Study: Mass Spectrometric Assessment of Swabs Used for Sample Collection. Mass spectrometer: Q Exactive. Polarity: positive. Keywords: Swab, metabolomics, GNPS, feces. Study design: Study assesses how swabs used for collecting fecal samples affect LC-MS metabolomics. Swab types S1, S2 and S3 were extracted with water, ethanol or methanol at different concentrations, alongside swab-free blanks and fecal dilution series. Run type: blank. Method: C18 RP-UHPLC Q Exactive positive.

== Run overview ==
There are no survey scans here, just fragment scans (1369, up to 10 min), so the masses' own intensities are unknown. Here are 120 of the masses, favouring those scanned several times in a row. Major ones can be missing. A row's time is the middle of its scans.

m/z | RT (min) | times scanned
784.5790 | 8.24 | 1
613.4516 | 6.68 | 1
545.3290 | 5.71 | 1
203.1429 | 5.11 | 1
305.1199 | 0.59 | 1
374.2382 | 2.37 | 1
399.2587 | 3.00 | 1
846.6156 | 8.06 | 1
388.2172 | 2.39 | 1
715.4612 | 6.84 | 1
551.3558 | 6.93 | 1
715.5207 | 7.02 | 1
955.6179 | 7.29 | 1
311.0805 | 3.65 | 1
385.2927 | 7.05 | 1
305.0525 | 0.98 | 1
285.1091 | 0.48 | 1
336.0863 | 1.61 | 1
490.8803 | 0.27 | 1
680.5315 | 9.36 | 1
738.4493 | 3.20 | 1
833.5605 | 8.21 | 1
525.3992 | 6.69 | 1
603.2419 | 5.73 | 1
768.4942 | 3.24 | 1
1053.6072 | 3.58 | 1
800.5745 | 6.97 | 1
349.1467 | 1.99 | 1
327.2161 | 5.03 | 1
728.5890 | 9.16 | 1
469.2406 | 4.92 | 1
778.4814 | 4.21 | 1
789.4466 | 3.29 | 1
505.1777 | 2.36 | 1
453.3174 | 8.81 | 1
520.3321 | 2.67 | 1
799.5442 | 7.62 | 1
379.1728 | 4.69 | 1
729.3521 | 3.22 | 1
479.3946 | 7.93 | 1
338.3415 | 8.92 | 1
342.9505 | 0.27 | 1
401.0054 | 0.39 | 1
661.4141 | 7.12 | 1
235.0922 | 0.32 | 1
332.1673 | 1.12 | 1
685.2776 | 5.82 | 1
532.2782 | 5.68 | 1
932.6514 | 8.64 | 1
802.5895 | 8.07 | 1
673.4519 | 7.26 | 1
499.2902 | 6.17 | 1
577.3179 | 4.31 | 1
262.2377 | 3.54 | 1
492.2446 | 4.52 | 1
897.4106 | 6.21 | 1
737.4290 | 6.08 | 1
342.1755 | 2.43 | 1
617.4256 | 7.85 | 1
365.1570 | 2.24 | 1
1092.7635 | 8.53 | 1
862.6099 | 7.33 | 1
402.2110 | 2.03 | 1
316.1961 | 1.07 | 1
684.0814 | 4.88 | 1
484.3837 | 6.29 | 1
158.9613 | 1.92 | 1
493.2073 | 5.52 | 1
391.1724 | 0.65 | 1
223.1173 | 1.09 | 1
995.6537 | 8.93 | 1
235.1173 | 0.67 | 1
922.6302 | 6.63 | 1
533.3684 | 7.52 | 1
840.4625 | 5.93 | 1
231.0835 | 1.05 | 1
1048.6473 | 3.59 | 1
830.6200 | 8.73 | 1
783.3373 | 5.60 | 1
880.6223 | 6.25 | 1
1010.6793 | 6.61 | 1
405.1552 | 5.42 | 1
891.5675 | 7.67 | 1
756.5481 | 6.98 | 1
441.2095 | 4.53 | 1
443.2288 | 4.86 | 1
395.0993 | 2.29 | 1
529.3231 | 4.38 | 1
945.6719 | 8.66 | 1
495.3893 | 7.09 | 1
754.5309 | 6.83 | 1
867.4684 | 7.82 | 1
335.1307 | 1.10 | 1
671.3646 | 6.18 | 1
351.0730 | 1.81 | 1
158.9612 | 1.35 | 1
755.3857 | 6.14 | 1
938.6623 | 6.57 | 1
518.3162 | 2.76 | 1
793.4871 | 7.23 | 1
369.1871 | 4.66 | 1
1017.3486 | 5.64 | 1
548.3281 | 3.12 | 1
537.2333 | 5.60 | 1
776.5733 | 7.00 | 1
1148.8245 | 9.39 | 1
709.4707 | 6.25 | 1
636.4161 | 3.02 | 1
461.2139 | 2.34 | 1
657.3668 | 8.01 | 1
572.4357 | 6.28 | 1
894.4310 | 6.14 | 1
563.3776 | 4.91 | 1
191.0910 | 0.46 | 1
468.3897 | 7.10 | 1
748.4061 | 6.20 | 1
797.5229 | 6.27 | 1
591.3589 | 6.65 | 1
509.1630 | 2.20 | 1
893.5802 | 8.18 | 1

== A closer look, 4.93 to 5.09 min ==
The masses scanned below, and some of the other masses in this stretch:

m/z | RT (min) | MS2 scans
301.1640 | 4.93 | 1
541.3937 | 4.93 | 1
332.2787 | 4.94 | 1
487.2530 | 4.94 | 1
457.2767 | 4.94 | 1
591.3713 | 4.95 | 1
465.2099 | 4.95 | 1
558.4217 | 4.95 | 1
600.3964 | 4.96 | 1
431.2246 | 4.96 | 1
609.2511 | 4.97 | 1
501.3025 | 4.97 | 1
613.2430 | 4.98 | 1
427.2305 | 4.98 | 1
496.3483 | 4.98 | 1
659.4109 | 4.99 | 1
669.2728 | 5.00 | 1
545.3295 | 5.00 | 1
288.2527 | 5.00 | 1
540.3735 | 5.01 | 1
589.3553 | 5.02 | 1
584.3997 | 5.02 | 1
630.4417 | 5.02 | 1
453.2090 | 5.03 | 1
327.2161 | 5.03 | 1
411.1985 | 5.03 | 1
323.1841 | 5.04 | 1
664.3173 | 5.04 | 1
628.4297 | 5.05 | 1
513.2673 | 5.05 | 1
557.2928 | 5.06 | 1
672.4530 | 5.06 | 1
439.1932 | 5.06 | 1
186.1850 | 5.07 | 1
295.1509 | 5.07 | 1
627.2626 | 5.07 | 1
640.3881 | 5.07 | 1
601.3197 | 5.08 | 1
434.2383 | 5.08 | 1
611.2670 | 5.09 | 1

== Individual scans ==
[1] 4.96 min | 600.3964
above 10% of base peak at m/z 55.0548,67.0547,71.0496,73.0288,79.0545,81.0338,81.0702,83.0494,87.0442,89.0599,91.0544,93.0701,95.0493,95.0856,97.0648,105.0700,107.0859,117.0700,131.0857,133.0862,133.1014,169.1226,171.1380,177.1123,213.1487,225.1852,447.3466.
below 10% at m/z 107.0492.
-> Likely formula C28H54O12 ([M+NH4]+, ion C28H58NO12+). Confidence 0.85.
Fragment ions: 55.0548 C4H7+; 67.0547 C5H7+; 71.0496 C4H7O+; 73.0288 C3H5O2+; 79.0545 C6H7+; 81.0338 C5H5O+; 81.0702 C6H9+; 83.0494 C5H7O+; 87.0442 C4H7O2+; 89.0599 C4H9O2+; 91.0544 C7H7+; 93.0701 C7H9+; 95.0493 C6H7O+; 95.0856 C7H11+; 97.0648 C6H9O+; 105.0700 C8H9+; 107.0492 C7H7O+; 107.0859 C8H11+; 117.0700 C9H9+; 131.0857 C10H11+; 169.1226 C10H17O2+; 171.1380 C10H19O2+; 213.1487 C12H21O3+; 225.1852 C14H25O2+

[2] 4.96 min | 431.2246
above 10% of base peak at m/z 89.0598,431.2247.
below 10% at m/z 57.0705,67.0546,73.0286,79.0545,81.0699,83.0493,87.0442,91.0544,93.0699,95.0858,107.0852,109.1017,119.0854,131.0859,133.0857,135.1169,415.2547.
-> Fragments with one fitting formula: 135.1169 C10H15+, 131.0859 C10H11+, 119.0854 C9H11+, 109.1017 C8H13+, 107.0852 C8H11+, 95.0858 C7H11+, 93.0699 C7H9+, 91.0544 C7H7+, 89.0598 C4H9O2+, 87.0442 C4H7O2+, 81.0699 C6H9+, 79.0545 C6H7+, 73.0286 C3H5O2+, 67.0546 C5H7+, 57.0705 C4H9+. Often a marker: 89.0598 (polyethylene glycol unit); isomers are possible. No confident formula. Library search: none.

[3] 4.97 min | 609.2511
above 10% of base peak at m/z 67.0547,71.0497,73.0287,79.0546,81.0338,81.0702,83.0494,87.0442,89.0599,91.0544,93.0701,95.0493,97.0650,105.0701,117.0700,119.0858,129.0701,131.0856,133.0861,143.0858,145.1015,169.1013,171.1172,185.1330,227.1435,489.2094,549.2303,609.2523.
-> Ion formula probably C28H42NaO13+. Confidence 0.61.
Fragment ions: 67.0547 C5H7+; 71.0497 C4H7O+; 73.0287 C3H5O2+; 79.0546 C6H7+; 81.0338 C5H5O+; 81.0702 C6H9+; 83.0494 C5H7O+; 87.0442 C4H7O2+; 89.0599 C4H9O2+; 91.0544 C7H7+; 93.0701 C7H9+; 95.0493 C6H7O+; 97.0650 C6H9O+; 105.0701 C8H9+; 117.0700 C9H9+; 119.0858 C9H11+; 129.0701 C10H9+; 131.0856 C10H11+; 143.0858 C11H11+; 145.1015 C11H13+; 169.1013 C13H13+; 171.1172 C13H15+; 185.1330 C14H17+; 227.1435 C16H19O+; 489.2094 C24H34NaO9+ (C4H8O4 lost); 549.2303 C26H38NaO11+ (C2H4O2 lost); 609.2523 C28H42NaO13+ precursor

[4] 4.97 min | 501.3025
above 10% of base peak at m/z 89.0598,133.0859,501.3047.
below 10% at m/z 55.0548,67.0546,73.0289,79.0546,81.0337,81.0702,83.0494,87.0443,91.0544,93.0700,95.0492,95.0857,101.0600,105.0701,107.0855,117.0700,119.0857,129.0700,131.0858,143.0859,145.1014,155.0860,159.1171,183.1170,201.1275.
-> Likely formula C24H46O9 ([M+Na]+, ion C24H46NaO9+). This ion alone may not settle the call. Confidence 0.91.
Fragment ions: 55.0548 C4H7+; 67.0546 C5H7+; 73.0289 C3H5O2+; 79.0546 C6H7+; 81.0337 C5H5O+; 81.0702 C6H9+; 83.0494 C5H7O+; 87.0443 C4H7O2+; 89.0598 C4H9O2+; 91.0544 C7H7+; 93.0700 C7H9+; 95.0492 C6H7O+; 95.0857 C7H11+; 101.0600 C5H9O2+; 105.0701 C8H9+; 107.0855 C8H11+; 117.0700 C9H9+; 119.0857 C9H11+; 129.0700 C10H9+; 131.0858 C10H11+; 143.0859 C11H11+; 145.1014 C11H13+; 155.0860 C12H11+; 159.1171 C12H15+; 183.1170 C14H15+; 201.1275 C14H17O+; 501.3047 C24H46NaO9+ precursor

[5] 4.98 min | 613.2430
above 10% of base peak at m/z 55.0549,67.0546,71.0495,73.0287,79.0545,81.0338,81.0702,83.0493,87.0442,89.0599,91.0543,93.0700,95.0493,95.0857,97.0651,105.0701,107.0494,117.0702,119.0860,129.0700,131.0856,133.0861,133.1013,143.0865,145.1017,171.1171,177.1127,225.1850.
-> Fragments with one fitting formula: 171.1171 C13H15+, 145.1017 C11H13+, 143.0865 C11H11+, 131.0856 C10H11+, 129.0700 C10H9+, 119.0860 C9H11+, 117.0702 C9H9+, 105.0701 C8H9+, 97.0651 C6H9O+, 95.0857 C7H11+, 93.0700 C7H9+, 91.0543 C7H7+, 89.0599 C4H9O2+, 87.0442 C4H7O2+, 81.0702 C6H9+, 81.0338 C5H5O+, 79.0545 C6H7+, 73.0287 C3H5O2+, 71.0495 C4H7O+, 67.0546 C5H7+, 55.0549 C4H7+. Often a marker: 91.0543 (benzyl or tropylium), 89.0599 (polyethylene glycol unit); isomers are possible. Candidate ion formulas, none certain: C36H37O9+ 0.33; C24H41N2O16+ 0.23. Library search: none.

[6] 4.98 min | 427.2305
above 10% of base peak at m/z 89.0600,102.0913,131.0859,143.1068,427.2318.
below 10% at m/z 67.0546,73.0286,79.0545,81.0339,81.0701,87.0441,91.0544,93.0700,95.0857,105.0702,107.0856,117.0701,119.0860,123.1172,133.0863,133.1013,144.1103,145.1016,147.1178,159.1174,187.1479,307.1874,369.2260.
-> Fragments with one fitting formula: 159.1174 C12H15+, 147.1178 C11H15+, 145.1016 C11H13+, 131.0859 C10H11+, 123.1172 C9H15+, 119.0860 C9H11+, 117.0701 C9H9+, 107.0856 C8H11+, 105.0702 C8H9+, 95.0857 C7H11+, 93.0700 C7H9+, 91.0544 C7H7+, 89.0600 C4H9O2+, 87.0441 C4H7O2+, 81.0701 C6H9+, 81.0339 C5H5O+, 79.0545 C6H7+, 73.0286 C3H5O2+, 67.0546 C5H7+. Often a marker: 91.0544 (benzyl or tropylium), 89.0600 (polyethylene glycol unit); isomers are possible. No confident formula. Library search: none.

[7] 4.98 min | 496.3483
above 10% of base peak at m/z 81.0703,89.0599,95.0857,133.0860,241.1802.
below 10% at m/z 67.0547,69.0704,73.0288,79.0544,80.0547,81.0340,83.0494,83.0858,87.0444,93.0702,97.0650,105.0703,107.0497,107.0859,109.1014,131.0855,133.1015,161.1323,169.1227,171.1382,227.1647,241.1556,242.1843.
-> Appears at about the same time as scan 4, and the two masses fit one molecule, C24H46O9, as [M+Na]+ there and [M+NH4]+ here. That would make the ion C24H50NO9+.
Fragment ions: 67.0547 C5H7+; 73.0288 C3H5O2+; 79.0544 C6H7+; 81.0340 C5H5O+; 81.0703 C6H9+; 87.0444 C4H7O2+; 89.0599 C4H9O2+; 95.0857 C7H11+; 131.0855 C10H11+; 171.1382 C10H19O2+; 241.1802 C14H25O3+

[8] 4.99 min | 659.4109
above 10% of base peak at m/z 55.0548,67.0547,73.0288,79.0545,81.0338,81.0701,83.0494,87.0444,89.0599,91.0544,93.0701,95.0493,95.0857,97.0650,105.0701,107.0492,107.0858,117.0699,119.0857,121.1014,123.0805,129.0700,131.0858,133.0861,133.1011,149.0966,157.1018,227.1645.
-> Fragments with one fitting formula: 157.1018 C12H13+, 149.0966 C10H13O+, 131.0858 C10H11+, 129.0700 C10H9+, 121.1014 C9H13+, 119.0857 C9H11+, 117.0699 C9H9+, 107.0858 C8H11+, 105.0701 C8H9+, 95.0857 C7H11+, 93.0701 C7H9+, 91.0544 C7H7+, 89.0599 C4H9O2+, 87.0444 C4H7O2+, 81.0701 C6H9+, 81.0338 C5H5O+, 79.0545 C6H7+, 73.0288 C3H5O2+, 67.0547 C5H7+, 55.0548 C4H7+. Often a marker: 91.0544 (benzyl or tropylium), 89.0599 (polyethylene glycol unit); isomers are possible. Candidate ion formulas, none certain: C38H59O9+ 0.11. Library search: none.

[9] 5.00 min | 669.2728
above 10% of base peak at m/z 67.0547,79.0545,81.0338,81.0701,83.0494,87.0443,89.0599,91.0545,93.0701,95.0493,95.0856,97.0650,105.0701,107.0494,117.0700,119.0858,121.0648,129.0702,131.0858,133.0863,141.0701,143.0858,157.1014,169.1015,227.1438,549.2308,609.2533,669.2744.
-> Likely formula C30H46O15 ([M+Na]+, ion C30H46NaO15+). This ion alone may not settle the call. Confidence 0.80.
Fragment ions: 67.0547 C5H7+; 79.0545 C6H7+; 81.0338 C5H5O+; 81.0701 C6H9+; 83.0494 C5H7O+; 87.0443 C4H7O2+; 89.0599 C4H9O2+; 91.0545 C7H7+; 93.0701 C7H9+; 95.0493 C6H7O+; 95.0856 C7H11+; 97.0650 C6H9O+; 105.0701 C8H9+; 107.0494 C7H7O+; 117.0700 C9H9+; 119.0858 C9H11+; 121.0648 C8H9O+; 129.0702 C10H9+; 131.0858 C10H11+; 141.0701 C11H9+; 143.0858 C11H11+; 157.1014 C12H13+; 169.1015 C13H13+; 227.1438 C16H19O+; 609.2533 C28H42NaO13+ (C2H4O2 lost); 669.2744 C30H46NaO15+ precursor

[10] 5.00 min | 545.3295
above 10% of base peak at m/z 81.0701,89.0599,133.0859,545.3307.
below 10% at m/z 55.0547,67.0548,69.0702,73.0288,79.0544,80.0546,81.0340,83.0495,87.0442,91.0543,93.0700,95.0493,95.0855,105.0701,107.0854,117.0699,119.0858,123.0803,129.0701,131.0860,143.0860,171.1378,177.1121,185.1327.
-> Likely formula C26H50O10 ([M+Na]+, ion C26H50NaO10+). This ion alone may not settle the call. Confidence 0.89.
Fragment ions: 55.0547 C4H7+; 67.0548 C5H7+; 69.0702 C5H9+; 73.0288 C3H5O2+; 79.0544 C6H7+; 81.0340 C5H5O+; 81.0701 C6H9+; 83.0495 C5H7O+; 87.0442 C4H7O2+; 89.0599 C4H9O2+; 91.0543 C7H7+; 93.0700 C7H9+; 95.0493 C6H7O+; 95.0855 C7H11+; 105.0701 C8H9+; 107.0854 C8H11+; 117.0699 C9H9+; 119.0858 C9H11+; 123.0803 C8H11O+; 129.0701 C10H9+; 131.0860 C10H11+; 143.0860 C11H11+; 171.1378 C10H19O2+; 185.1327 C14H17+; 545.3307 C26H50NaO10+ precursor

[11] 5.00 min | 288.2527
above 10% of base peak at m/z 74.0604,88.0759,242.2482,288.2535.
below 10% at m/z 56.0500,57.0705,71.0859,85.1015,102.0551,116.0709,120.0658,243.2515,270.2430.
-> Likely formula C16H33NO3 ([M+H]+, ion C16H34NO3+). Confidence 0.96. Likely class: Carboxylic acids and derivatives.
Fragment ions: 56.0500 C3H6N+; 57.0705 C4H9+; 71.0859 C5H11+; 74.0604 C3H8NO+; 88.0759 C4H10NO+; 102.0551 C4H8NO2+ (C12H26O lost); 120.0658 C4H10NO3+ (C12H24 lost); 242.2482 C15H32NO+ (CH2O2 lost); 270.2430 C16H32NO2+ (H2O lost); 288.2535 C16H34NO3+ precursor
Ranked candidates for C16H33NO3 [M+H]+: 2-[dodecyl(2-hydroxyethyl)amino]acetic acid, CCCCCCCCCCCCN(CCO)CC(=O)O: 25%; something else: 75%

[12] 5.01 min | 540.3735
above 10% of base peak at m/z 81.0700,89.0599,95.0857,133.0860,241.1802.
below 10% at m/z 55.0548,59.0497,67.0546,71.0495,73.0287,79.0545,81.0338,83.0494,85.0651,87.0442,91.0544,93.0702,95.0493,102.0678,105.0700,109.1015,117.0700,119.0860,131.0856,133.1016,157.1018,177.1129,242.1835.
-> Comes out with scan 10, and the two masses fit one molecule, C26H50O10, as [M+Na]+ there and [M+NH4]+ here. The ion is then C26H54NO10+.
Fragment ions: 67.0546 C5H7+; 73.0287 C3H5O2+; 79.0545 C6H7+; 81.0338 C5H5O+; 81.0700 C6H9+; 83.0494 C5H7O+; 85.0651 C5H9O+; 87.0442 C4H7O2+; 89.0599 C4H9O2+; 91.0544 C7H7+; 93.0702 C7H9+; 95.0493 C6H7O+; 95.0857 C7H11+; 105.0700 C8H9+; 119.0860 C9H11+; 131.0856 C10H11+; 241.1802 C14H25O3+

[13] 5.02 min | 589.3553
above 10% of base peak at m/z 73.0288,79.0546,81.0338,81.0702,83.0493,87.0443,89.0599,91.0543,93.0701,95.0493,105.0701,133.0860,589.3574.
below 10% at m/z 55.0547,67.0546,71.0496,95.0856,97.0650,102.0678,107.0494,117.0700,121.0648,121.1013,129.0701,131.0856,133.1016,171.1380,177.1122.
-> Fragments with one fitting formula: 131.0856 C10H11+, 129.0701 C10H9+, 121.1013 C9H13+, 117.0700 C9H9+, 105.0701 C8H9+, 95.0856 C7H11+, 93.0701 C7H9+, 91.0543 C7H7+, 89.0599 C4H9O2+, 87.0443 C4H7O2+, 81.0702 C6H9+, 81.0338 C5H5O+, 79.0546 C6H7+, 73.0288 C3H5O2+, 71.0496 C4H7O+, 67.0546 C5H7+, 55.0547 C4H7+. Often a marker: 91.0543 (benzyl or tropylium), 89.0599 (polyethylene glycol unit); isomers are possible. Candidate ion formulas, none certain: C30H53O11+ 0.19. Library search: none.

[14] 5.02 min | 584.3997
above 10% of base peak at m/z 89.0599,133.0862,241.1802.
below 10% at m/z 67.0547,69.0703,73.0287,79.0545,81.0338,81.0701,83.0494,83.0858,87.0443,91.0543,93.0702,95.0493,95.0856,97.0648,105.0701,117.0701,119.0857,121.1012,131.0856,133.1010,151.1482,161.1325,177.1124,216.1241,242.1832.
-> Likely formula C28H54O11 ([M+NH4]+, ion C28H58NO11+). Confidence 0.95.
Fragment ions: 79.0545 C6H7+; 81.0338 C5H5O+; 81.0701 C6H9+; 83.0494 C5H7O+; 87.0443 C4H7O2+; 89.0599 C4H9O2+; 91.0543 C7H7+; 95.0493 C6H7O+; 95.0856 C7H11+; 105.0701 C8H9+; 241.1802 C14H25O3+

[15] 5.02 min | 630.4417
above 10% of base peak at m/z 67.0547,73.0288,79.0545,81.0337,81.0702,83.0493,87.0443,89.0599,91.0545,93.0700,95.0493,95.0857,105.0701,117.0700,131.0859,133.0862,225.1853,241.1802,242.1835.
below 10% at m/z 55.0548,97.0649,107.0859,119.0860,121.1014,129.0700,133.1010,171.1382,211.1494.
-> Fragments with one fitting formula: 131.0859 C10H11+, 129.0700 C10H9+, 121.1014 C9H13+, 119.0860 C9H11+, 117.0700 C9H9+, 107.0859 C8H11+, 105.0701 C8H9+, 95.0857 C7H11+, 93.0700 C7H9+, 91.0545 C7H7+, 89.0599 C4H9O2+, 87.0443 C4H7O2+, 81.0702 C6H9+, 81.0337 C5H5O+, 79.0545 C6H7+, 73.0288 C3H5O2+, 67.0547 C5H7+, 55.0548 C4H7+. Often a marker: 89.0599 (polyethylene glycol unit); isomers are possible. Candidate ion formulas, none certain: C30H64NO12+ 0.21. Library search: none.

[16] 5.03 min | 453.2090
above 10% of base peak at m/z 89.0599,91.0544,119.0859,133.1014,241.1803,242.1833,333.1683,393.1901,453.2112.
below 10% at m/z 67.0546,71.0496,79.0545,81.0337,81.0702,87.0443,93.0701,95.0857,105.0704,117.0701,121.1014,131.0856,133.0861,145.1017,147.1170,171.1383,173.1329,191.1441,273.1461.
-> Precursor loses C2H4O2 to 393.1901. Fragments with one fitting formula: 173.1329 C13H17+, 147.1170 C11H15+, 131.0856 C10H11+, 119.0859 C9H11+, 117.0701 C9H9+, 105.0704 C8H9+, 95.0857 C7H11+, 93.0701 C7H9+, 91.0544 C7H7+, 89.0599 C4H9O2+, 81.0702 C6H9+, 81.0337 C5H5O+, 79.0545 C6H7+, 71.0496 C4H7O+. Candidate ion formulas, none certain: C21H34NaO9+ 0.14; C23H33O9+ 0.14. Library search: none.

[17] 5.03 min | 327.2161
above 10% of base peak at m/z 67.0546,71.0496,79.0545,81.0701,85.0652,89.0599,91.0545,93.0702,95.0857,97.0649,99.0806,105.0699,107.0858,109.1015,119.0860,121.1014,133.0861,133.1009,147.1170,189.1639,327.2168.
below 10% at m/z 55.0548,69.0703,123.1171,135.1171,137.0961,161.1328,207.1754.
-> Likely formula C18H30O5 ([M+H]+, ion C18H31O5+). Confidence 0.71.
Fragment ions: 55.0548 C4H7+; 67.0546 C5H7+; 69.0703 C5H9+; 71.0496 C4H7O+; 79.0545 C6H7+; 81.0701 C6H9+; 85.0652 C5H9O+; 91.0545 C7H7+; 93.0702 C7H9+; 95.0857 C7H11+; 97.0649 C6H9O+; 99.0806 C6H11O+; 105.0699 C8H9+; 107.0858 C8H11+; 109.1015 C8H13+; 119.0860 C9H11+; 121.1014 C9H13+; 123.1171 C9H15+; 135.1171 C10H15+ (C8H16O5 lost); 147.1170 C11H15+ (C7H16O5 lost); 161.1328 C12H17+ (C6H14O5 lost); 189.1639 C14H21+ (C4H10O5 lost); 207.1754 C14H23O+ (C4H8O4 lost); 327.2168 C18H31O5+ precursor

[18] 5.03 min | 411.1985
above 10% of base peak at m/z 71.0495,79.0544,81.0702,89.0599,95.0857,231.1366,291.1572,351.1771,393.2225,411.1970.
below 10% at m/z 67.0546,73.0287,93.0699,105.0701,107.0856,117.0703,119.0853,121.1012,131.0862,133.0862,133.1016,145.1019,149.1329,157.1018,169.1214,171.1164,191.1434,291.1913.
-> Ion formula probably C19H32NaO8+. Confidence 0.81.
Fragment ions: 67.0546 C5H7+; 71.0495 C4H7O+; 73.0287 C3H5O2+; 79.0544 C6H7+; 81.0702 C6H9+; 89.0599 C4H9O2+; 93.0699 C7H9+; 95.0857 C7H11+; 105.0701 C8H9+; 107.0856 C8H11+; 117.0703 C9H9+; 119.0853 C9H11+; 121.1012 C9H13+; 131.0862 C10H11+; 145.1019 C11H13+; 149.1329 C11H17+; 157.1018 C12H13+; 171.1164 C13H15+; 191.1434 C13H19O+; 231.1366 C13H20NaO2+ (C6H12O6 lost); 291.1572 C15H24NaO4+ (C4H8O4 lost); 351.1771 C17H28NaO6+ (C2H4O2 lost); 411.1970 C19H32NaO8+ precursor

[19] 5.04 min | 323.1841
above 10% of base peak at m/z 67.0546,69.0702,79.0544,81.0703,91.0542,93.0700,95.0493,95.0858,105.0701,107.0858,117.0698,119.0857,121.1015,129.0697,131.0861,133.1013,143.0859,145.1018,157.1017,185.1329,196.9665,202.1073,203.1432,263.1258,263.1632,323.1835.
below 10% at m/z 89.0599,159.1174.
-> Precursor loses C2H4O2 to 263.1632. Fragments with one fitting formula: 159.1174 C12H15+, 157.1017 C12H13+, 145.1018 C11H13+, 143.0859 C11H11+, 131.0861 C10H11+, 129.0697 C10H9+, 121.1015 C9H13+, 119.0857 C9H11+, 117.0698 C9H9+, 107.0858 C8H11+, 105.0701 C8H9+, 95.0858 C7H11+, 93.0700 C7H9+, 91.0542 C7H7+, 89.0599 C4H9O2+, 81.0703 C6H9+, 79.0544 C6H7+, 69.0702 C5H9+, 67.0546 C5H7+. Often a marker: 91.0542 (benzyl or tropylium), 89.0599 (polyethylene glycol unit); isomers are possible. Candidate ion formulas, none certain: C18H27O5+ 0.31. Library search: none.

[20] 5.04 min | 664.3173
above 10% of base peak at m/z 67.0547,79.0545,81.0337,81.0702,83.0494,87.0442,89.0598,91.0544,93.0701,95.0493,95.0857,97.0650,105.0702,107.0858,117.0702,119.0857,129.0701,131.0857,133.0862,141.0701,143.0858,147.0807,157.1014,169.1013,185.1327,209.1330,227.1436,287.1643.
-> Appears at about the same time as scan 9, and the two masses fit one molecule, C30H46O15, as [M+Na]+ there and [M+NH4]+ here. The ion is then C30H50NO15+.
Fragment ions: 67.0547 C5H7+; 79.0545 C6H7+; 81.0337 C5H5O+; 81.0702 C6H9+; 83.0494 C5H7O+; 87.0442 C4H7O2+; 89.0598 C4H9O2+; 91.0544 C7H7+; 93.0701 C7H9+; 95.0493 C6H7O+; 95.0857 C7H11+; 97.0650 C6H9O+; 105.0702 C8H9+; 107.0858 C8H11+; 117.0702 C9H9+; 119.0857 C9H11+; 129.0701 C10H9+; 131.0857 C10H11+; 141.0701 C11H9+; 143.0858 C11H11+; 147.0807 C10H11O+; 157.1014 C12H13+; 169.1013 C13H13+; 185.1327 C14H17+; 209.1330 C16H17+; 227.1436 C16H19O+; 287.1643 C18H23O3+

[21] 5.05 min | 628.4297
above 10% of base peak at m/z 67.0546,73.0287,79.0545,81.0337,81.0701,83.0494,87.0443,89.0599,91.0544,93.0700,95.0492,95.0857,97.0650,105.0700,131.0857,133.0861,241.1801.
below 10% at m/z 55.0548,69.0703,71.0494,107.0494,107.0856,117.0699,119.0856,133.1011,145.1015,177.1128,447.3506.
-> Ion formula probably C30H62NO12+. Confidence 0.65.
Fragment ions: 55.0548 C4H7+; 67.0546 C5H7+; 69.0703 C5H9+; 71.0494 C4H7O+; 73.0287 C3H5O2+; 79.0545 C6H7+; 81.0337 C5H5O+; 81.0701 C6H9+; 83.0494 C5H7O+; 87.0443 C4H7O2+; 89.0599 C4H9O2+; 91.0544 C7H7+; 93.0700 C7H9+; 95.0492 C6H7O+; 95.0857 C7H11+; 97.0650 C6H9O+; 105.0700 C8H9+; 107.0494 C7H7O+; 107.0856 C8H11+; 117.0699 C9H9+; 119.0856 C9H11+; 131.0857 C10H11+; 145.1015 C11H13+; 241.1801 C14H25O3+

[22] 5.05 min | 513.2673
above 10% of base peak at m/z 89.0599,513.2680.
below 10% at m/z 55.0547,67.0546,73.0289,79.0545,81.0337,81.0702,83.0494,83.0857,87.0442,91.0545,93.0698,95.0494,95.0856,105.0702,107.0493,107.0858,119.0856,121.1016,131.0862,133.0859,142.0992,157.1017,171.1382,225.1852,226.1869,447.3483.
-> Ion formula probably C25H38N4NaO6+. This spectrum alone may not be enough to confirm it. Confidence 0.76.
Fragment ions: 55.0547 C4H7+; 67.0546 C5H7+; 73.0289 C3H5O2+; 79.0545 C6H7+; 81.0337 C5H5O+; 81.0702 C6H9+; 83.0494 C5H7O+; 83.0857 C6H11+; 87.0442 C4H7O2+; 91.0545 C7H7+; 93.0698 C7H9+; 95.0494 C6H7O+; 95.0856 C7H11+; 105.0702 C8H9+; 107.0493 C7H7O+; 107.0858 C8H11+; 119.0856 C9H11+; 121.1016 C9H13+; 131.0862 C10H11+; 157.1017 C12H13+; 171.1382 C10H19O2+; 225.1852 C14H25O2+; 513.2680 C25H38N4NaO6+ precursor

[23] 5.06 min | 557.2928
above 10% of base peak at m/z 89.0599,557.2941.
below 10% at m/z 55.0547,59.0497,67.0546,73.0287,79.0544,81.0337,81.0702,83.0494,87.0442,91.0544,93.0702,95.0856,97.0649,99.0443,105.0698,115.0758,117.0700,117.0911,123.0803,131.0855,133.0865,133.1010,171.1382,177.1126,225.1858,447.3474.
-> Ion formula probably C28H45O11+. A better scan would help confirm this. Confidence 0.88.
Fragment ions: 55.0547 C4H7+; 59.0497 C3H7O+; 67.0546 C5H7+; 73.0287 C3H5O2+; 79.0544 C6H7+; 81.0337 C5H5O+; 81.0702 C6H9+; 83.0494 C5H7O+; 87.0442 C4H7O2+; 89.0599 C4H9O2+; 91.0544 C7H7+; 93.0702 C7H9+; 95.0856 C7H11+; 97.0649 C6H9O+; 99.0443 C5H7O2+; 105.0698 C8H9+; 115.0758 C6H11O2+; 117.0700 C9H9+; 117.0911 C6H13O2+; 123.0803 C8H11O+; 131.0855 C10H11+; 171.1382 C10H19O2+; 225.1858 C14H25O2+; 557.2941 C28H45O11+ precursor

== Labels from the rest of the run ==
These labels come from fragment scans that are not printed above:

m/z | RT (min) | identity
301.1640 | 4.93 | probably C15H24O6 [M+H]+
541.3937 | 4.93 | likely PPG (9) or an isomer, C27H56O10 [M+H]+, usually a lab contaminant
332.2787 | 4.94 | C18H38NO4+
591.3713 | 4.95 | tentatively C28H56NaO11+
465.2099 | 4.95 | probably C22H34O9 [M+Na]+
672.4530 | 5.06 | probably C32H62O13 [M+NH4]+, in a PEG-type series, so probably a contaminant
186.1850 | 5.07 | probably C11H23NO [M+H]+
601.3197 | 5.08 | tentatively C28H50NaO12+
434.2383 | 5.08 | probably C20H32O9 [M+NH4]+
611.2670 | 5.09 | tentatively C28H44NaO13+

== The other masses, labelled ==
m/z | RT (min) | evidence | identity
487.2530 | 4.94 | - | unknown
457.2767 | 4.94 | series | probably an ethoxylated polymer, in a series 44.026 Da apart in neutral mass
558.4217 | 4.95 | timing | probably [M+NH4]+ of the molecule that gives 541.3937 (likely PPG (9) or an isomer), usually a lab contaminant
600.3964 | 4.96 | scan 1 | probably C28H54O12 [M+NH4]+
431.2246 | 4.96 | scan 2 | unknown
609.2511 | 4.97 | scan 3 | tentatively C28H42NaO13+
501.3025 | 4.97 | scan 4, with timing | probably [M+Na]+ of the molecule that gives 496.3483 (C24H46O9), in a PEG-type series, so probably a contaminant
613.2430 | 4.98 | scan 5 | unknown
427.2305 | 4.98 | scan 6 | unknown
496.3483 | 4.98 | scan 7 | probably C24H46O9 [M+NH4]+, in a PEG-type series, so probably a contaminant
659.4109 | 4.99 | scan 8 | unknown
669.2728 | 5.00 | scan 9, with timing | probably [M+Na]+ of the molecule that gives 664.3173 (C30H46O15)
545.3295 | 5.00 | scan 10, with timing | probably [M+Na]+ of the molecule that gives 540.3735 (C26H50O10), in a PEG-type series, so probably a contaminant
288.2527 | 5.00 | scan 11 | probably C16H33NO3 [M+H]+
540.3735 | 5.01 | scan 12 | probably C26H50O10 [M+NH4]+, in a PEG-type series, so probably a contaminant
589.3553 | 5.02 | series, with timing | probably [M+Na]+ of the molecule that gives 584.3997 (C28H54O11), in a PEG-type series, so probably a contaminant
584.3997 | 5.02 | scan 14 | probably C28H54O11 [M+NH4]+, in a PEG-type series, so probably a contaminant
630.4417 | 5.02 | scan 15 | unknown
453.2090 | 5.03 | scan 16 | unknown
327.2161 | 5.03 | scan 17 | probably C18H30O5 [M+H]+
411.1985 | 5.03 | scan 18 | tentatively C19H32NaO8+
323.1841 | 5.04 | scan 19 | unknown
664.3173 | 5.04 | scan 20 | probably C30H46O15 [M+NH4]+
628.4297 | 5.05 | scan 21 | tentatively C30H62NO12+, in a PEG-type series, so probably a contaminant
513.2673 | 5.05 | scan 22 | tentatively C25H38N4NaO6+
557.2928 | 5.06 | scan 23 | tentatively C28H45O11+
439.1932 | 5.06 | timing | probably [M+Na]+ of the molecule that gives 434.2383 (C20H32O9)
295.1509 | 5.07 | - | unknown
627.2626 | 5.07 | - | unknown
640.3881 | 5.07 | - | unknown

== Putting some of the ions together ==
- At 4.93 min, 2 masses probably come from one molecule, likely PPG (9) or an isomer (C27H56O10), usually a lab contaminant: 541.3937 [M+H]+ and 558.4217 [M+NH4]+.
- At 4.98 min, 2 masses probably come from one molecule, C24H46O9, in a PEG-type series, so probably a contaminant: 496.3483 [M+NH4]+ and 501.3025 [M+Na]+.
- At 5.01 min, 2 masses probably come from one molecule, C26H50O10, in a PEG-type series, so probably a contaminant: 540.3735 [M+NH4]+ and 545.3295 [M+Na]+.
- At 5.02 min, 2 masses probably come from one molecule, C28H54O11, in a PEG-type series, so probably a contaminant: 584.3997 [M+NH4]+ and 589.3553 [M+Na]+.
- At 5.04 min, 2 masses probably come from one molecule, C30H46O15: 664.3173 [M+NH4]+ and 669.2728 [M+Na]+.
- At 5.08 min, 2 masses probably come from one molecule, C20H32O9: 434.2383 [M+NH4]+ and 439.1932 [M+Na]+.